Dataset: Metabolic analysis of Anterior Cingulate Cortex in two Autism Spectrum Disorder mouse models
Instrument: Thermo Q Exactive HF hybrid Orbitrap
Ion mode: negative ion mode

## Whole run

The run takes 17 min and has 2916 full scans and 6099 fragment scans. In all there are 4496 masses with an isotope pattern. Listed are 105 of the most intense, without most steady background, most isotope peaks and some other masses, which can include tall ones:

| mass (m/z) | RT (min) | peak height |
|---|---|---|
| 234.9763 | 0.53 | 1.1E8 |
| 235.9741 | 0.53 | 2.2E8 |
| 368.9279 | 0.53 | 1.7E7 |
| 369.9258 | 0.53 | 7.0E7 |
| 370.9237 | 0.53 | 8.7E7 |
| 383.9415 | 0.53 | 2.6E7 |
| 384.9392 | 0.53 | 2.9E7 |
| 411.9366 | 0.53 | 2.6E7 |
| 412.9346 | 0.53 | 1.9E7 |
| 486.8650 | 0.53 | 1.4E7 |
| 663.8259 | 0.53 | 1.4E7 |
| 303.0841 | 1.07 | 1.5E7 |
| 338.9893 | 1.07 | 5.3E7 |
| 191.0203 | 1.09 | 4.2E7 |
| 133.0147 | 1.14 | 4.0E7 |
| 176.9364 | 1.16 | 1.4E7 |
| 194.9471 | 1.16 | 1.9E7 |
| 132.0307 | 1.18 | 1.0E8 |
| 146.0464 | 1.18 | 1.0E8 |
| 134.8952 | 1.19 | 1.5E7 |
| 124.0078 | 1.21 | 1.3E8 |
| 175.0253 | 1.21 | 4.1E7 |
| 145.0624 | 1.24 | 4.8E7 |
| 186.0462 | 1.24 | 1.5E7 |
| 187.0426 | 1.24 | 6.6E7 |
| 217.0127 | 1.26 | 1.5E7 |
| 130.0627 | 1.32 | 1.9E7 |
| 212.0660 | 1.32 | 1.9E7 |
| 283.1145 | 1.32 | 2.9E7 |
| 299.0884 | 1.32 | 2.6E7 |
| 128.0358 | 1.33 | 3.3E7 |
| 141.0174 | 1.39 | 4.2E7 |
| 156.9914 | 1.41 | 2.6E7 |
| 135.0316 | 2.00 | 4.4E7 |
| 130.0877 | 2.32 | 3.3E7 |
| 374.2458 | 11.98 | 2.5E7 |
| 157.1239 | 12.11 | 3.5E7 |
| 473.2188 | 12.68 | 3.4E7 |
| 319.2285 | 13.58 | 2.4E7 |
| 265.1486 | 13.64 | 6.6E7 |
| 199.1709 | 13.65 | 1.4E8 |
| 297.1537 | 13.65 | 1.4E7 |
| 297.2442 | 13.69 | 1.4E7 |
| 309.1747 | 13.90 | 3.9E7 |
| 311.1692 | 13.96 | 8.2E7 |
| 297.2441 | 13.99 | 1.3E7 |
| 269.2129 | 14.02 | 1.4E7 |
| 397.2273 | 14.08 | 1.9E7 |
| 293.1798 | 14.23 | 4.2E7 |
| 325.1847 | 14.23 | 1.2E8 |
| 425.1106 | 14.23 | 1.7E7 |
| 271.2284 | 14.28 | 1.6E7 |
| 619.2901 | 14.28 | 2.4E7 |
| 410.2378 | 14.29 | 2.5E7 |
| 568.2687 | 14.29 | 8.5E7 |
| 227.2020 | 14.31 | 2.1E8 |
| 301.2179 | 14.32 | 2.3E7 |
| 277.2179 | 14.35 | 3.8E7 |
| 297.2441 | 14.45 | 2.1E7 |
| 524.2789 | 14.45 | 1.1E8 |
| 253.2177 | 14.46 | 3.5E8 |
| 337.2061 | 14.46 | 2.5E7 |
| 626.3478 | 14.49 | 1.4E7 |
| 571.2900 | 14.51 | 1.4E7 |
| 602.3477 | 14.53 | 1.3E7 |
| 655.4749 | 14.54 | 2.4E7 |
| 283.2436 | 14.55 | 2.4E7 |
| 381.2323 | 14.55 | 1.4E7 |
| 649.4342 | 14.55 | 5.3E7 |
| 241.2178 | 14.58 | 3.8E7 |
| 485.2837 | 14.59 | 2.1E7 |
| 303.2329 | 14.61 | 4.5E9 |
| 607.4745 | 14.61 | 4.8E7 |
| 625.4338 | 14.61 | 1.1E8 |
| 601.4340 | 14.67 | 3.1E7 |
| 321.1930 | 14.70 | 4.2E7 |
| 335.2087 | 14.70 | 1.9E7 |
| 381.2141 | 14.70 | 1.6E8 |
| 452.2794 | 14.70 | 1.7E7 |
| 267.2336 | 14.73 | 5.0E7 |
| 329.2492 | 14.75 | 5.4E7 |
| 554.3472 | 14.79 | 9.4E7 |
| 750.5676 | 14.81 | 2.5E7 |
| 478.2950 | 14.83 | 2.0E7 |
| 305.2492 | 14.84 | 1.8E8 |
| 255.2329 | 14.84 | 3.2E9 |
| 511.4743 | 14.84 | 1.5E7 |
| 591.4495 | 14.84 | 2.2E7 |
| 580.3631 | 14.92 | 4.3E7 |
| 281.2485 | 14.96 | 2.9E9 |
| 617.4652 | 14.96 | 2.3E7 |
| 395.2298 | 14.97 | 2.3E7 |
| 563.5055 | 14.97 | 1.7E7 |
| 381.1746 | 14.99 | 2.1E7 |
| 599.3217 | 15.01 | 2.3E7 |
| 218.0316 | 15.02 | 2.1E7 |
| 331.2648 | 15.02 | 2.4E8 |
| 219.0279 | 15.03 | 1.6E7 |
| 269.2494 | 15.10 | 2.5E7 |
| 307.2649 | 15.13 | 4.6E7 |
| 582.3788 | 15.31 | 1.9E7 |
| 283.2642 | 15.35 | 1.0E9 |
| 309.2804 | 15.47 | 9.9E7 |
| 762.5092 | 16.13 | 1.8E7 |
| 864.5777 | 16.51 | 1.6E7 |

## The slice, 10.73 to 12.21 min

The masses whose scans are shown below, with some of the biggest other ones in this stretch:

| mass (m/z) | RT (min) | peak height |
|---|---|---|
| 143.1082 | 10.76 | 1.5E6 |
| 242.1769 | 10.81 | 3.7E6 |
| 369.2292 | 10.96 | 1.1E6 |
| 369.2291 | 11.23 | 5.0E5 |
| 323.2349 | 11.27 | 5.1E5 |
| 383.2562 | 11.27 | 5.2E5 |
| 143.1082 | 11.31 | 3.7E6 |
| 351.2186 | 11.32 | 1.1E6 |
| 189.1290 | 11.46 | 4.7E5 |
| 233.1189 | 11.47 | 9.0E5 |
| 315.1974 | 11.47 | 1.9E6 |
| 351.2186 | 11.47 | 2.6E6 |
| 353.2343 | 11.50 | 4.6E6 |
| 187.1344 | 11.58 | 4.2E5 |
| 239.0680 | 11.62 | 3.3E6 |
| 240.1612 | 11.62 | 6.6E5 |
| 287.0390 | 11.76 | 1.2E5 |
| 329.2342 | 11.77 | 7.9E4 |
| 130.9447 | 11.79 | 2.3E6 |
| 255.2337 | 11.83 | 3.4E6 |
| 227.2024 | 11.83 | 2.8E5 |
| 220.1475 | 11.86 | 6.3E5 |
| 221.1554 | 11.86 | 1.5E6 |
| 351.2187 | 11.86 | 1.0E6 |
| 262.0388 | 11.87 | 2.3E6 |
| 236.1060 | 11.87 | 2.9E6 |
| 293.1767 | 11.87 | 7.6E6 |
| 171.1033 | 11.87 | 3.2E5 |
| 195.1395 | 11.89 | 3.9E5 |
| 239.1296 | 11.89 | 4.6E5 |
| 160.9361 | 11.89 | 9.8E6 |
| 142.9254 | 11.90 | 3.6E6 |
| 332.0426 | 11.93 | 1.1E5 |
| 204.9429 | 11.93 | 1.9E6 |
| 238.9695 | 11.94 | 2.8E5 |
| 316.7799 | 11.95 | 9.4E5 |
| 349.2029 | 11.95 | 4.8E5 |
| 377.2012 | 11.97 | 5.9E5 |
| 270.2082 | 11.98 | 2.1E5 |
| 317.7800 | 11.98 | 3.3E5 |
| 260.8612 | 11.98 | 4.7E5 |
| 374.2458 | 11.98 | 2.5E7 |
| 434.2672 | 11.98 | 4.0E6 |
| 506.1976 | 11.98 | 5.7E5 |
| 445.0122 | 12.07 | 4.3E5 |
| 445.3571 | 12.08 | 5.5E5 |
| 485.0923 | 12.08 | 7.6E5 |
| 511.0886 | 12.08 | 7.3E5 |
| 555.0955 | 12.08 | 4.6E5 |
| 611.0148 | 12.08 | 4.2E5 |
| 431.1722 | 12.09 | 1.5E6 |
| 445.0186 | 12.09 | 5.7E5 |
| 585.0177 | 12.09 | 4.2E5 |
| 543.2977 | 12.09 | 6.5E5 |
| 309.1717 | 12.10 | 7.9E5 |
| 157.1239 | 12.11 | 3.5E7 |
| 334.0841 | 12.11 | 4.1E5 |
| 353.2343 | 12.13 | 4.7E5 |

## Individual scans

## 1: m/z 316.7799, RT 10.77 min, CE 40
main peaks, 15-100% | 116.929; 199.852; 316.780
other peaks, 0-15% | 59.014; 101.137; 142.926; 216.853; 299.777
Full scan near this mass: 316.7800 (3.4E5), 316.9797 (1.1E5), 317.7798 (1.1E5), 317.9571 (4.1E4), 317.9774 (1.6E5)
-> Reads as inorganic or metal-containing ion. Confidence 0.80.

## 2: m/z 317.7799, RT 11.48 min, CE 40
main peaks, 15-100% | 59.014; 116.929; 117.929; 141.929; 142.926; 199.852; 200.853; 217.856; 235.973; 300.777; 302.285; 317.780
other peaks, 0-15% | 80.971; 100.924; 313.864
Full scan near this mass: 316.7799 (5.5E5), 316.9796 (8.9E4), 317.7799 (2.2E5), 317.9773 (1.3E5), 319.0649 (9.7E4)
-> Reads as inorganic or metal-containing ion. Confidence 0.80. The spectrum may be mixed.

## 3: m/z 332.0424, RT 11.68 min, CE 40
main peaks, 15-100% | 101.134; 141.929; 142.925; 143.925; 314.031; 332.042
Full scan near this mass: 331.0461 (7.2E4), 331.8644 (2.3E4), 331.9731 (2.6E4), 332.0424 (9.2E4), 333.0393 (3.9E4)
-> Reads as inorganic or metal-containing ion. Confidence 0.80.

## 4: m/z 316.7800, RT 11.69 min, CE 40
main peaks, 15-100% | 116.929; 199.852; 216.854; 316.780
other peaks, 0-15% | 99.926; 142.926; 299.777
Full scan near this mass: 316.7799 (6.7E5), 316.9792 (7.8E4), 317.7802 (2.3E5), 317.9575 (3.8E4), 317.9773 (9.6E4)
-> Reads as inorganic or metal-containing ion. Confidence 0.80.

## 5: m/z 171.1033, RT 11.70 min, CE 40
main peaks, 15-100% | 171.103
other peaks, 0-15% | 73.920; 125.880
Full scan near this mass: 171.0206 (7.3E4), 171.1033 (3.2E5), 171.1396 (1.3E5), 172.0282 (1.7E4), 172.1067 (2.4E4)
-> Tentative composition C9H15O3-. This scan alone may not settle the call.

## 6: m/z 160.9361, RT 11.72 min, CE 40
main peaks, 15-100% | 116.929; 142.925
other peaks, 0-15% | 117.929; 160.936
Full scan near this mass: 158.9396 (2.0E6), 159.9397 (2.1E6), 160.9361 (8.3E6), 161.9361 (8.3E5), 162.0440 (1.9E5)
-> Reads as inorganic or metal-containing ion. Confidence 0.80.

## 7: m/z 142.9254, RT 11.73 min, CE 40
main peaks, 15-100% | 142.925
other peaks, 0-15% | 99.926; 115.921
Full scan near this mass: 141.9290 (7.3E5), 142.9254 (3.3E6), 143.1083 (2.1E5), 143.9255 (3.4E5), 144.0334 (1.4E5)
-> Tentative composition C3BrN2-.

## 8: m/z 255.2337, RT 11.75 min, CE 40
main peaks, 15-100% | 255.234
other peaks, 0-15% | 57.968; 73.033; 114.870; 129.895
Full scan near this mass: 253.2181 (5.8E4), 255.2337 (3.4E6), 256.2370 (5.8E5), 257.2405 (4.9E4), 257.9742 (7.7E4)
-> Tentative composition C16H31O2-.

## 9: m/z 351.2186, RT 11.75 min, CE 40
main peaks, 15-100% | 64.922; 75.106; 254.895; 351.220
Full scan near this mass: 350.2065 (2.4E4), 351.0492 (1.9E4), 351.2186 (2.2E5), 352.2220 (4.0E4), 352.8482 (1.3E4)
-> Composition C20H31O5-; not identified further. Some main peaks are unassigned, so the spectrum may be mixed.

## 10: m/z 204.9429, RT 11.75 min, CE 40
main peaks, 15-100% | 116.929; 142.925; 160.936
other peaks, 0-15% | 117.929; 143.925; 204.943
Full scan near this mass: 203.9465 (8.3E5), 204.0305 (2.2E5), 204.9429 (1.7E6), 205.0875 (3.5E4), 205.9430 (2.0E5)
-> Reads as inorganic or metal-containing ion. Confidence 0.80.

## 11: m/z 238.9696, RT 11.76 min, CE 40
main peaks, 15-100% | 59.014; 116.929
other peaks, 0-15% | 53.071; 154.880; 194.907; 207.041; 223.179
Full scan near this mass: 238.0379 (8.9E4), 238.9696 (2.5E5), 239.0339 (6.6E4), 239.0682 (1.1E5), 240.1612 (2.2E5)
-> Candidate ion formulas, none certain: C6H7O6S2-, score 0.39. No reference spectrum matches. The spectrum may be mixed.

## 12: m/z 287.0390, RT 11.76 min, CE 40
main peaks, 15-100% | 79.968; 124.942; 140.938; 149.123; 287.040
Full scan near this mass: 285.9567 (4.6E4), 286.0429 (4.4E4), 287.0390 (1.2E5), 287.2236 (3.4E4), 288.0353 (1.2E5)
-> Reads as inorganic or metal-containing ion. Confidence 0.65.

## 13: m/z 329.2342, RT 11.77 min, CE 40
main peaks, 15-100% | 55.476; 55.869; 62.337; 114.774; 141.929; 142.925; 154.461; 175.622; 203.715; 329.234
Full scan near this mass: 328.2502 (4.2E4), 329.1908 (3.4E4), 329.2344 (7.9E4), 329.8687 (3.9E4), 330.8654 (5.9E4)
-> Tentative composition C18H33O5-. This scan alone may not settle the call. Some main peaks are unassigned, so the spectrum may be mixed. The spectrum may be mixed.

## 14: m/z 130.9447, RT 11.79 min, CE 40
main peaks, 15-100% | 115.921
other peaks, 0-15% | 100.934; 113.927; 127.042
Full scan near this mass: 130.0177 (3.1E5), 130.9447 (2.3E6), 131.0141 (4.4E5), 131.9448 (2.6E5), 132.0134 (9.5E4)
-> Reads as inorganic or metal-containing ion. Confidence 0.80.

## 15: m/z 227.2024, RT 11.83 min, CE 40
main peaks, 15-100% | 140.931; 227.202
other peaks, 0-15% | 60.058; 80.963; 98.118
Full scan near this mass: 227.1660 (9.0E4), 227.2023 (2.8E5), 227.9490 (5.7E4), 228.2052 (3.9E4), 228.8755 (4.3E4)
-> Composition C14H27O2-; not identified further.

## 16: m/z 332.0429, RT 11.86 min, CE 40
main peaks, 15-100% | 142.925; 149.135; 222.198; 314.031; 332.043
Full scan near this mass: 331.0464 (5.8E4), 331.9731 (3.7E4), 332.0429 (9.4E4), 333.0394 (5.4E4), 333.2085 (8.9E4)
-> Reads as inorganic or metal-containing ion. This scan alone may not settle the call. Confidence 0.78.

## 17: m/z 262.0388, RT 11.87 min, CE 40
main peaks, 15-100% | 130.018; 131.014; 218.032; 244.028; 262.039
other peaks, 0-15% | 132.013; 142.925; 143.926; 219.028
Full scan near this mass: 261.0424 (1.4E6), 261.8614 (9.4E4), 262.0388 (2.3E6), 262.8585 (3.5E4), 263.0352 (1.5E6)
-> Reads as metal adduct ion. Confidence 0.60.

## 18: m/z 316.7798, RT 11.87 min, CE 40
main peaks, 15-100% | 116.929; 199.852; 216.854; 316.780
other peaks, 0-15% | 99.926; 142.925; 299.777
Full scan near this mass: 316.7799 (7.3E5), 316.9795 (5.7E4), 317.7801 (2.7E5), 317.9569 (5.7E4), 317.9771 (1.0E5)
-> Reads as inorganic or metal-containing ion. Confidence 0.80.

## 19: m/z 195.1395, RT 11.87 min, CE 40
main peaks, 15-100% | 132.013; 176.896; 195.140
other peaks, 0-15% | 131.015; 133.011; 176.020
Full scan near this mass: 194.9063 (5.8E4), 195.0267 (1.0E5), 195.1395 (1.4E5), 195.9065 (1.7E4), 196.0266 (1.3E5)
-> Tentative composition C12H19O2-. This scan alone may not settle the call. The spectrum may be mixed.

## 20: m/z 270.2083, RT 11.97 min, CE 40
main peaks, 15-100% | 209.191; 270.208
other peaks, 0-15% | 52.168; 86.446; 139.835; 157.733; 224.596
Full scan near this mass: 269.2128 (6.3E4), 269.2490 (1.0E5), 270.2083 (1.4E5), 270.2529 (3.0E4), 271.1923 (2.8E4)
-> Composition C15H28NO3-; not identified further. This scan alone may not settle the call.

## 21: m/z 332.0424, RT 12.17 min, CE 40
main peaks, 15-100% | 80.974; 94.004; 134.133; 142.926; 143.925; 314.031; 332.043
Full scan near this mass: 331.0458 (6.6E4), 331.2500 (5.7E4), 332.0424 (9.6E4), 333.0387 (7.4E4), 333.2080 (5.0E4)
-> Reads as inorganic or metal-containing ion. This scan alone may not settle the call. Confidence 0.78.

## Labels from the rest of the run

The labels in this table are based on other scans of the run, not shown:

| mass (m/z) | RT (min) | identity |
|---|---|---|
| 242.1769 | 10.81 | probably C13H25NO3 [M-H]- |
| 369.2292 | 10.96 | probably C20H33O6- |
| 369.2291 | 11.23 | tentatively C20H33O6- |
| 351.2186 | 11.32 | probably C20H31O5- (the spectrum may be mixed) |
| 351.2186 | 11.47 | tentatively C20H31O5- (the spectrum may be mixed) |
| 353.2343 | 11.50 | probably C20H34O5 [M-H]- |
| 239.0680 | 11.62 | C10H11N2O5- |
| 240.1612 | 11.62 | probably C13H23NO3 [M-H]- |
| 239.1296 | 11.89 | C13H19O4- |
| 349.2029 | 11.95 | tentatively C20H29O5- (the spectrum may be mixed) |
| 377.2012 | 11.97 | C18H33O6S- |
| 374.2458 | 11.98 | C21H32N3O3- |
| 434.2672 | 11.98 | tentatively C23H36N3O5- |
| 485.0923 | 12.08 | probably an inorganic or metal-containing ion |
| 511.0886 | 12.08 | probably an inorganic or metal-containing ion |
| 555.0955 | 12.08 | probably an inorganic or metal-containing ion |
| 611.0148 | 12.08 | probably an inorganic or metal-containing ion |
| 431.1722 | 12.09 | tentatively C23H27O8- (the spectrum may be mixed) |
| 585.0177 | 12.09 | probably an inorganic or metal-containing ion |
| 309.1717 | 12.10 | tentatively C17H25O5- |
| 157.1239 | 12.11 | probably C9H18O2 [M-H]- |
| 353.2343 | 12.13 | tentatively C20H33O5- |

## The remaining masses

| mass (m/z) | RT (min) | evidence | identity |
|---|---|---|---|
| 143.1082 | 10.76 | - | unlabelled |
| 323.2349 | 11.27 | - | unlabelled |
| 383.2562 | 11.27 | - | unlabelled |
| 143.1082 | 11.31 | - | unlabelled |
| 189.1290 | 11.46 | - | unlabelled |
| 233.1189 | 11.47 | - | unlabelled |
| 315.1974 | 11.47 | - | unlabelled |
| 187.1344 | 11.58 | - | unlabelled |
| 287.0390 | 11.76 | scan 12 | probably an inorganic or metal-containing ion |
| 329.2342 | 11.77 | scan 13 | tentatively C18H33O5- (the spectrum may be mixed) |
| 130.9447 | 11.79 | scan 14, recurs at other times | probably an inorganic or metal-containing ion (perhaps background, or a peak's tail) |
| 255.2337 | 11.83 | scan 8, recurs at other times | tentatively C16H31O2- (perhaps background, or a peak's tail) |
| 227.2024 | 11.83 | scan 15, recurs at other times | probably C14H27O2- (perhaps background, or a peak's tail) |
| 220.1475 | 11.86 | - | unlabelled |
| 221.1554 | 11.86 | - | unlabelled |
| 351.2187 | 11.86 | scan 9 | probably C20H31O5- (the spectrum may be mixed) |
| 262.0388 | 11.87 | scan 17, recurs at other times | probably a metal adduct ion (perhaps background, or a peak's tail) |
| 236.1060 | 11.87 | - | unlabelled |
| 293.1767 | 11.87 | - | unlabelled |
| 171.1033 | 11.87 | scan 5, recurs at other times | tentatively C9H15O3- (perhaps background, or a peak's tail) |
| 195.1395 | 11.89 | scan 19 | tentatively C12H19O2- (the spectrum may be mixed) |
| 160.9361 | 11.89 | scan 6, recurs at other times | probably an inorganic or metal-containing ion (perhaps background, or a peak's tail) |
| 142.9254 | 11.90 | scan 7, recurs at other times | tentatively C3BrN2- (perhaps background, or a peak's tail) |
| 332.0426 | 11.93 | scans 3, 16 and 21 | probably an inorganic or metal-containing ion |
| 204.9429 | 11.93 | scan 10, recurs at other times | probably an inorganic or metal-containing ion (perhaps background, or a peak's tail) |
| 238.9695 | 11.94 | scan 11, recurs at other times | unlabelled (perhaps background, or a peak's tail) |
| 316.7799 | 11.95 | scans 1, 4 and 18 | probably an inorganic or metal-containing ion |
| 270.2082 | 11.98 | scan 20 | probably C15H28NO3- |
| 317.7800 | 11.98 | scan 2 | probably an inorganic or metal-containing ion |
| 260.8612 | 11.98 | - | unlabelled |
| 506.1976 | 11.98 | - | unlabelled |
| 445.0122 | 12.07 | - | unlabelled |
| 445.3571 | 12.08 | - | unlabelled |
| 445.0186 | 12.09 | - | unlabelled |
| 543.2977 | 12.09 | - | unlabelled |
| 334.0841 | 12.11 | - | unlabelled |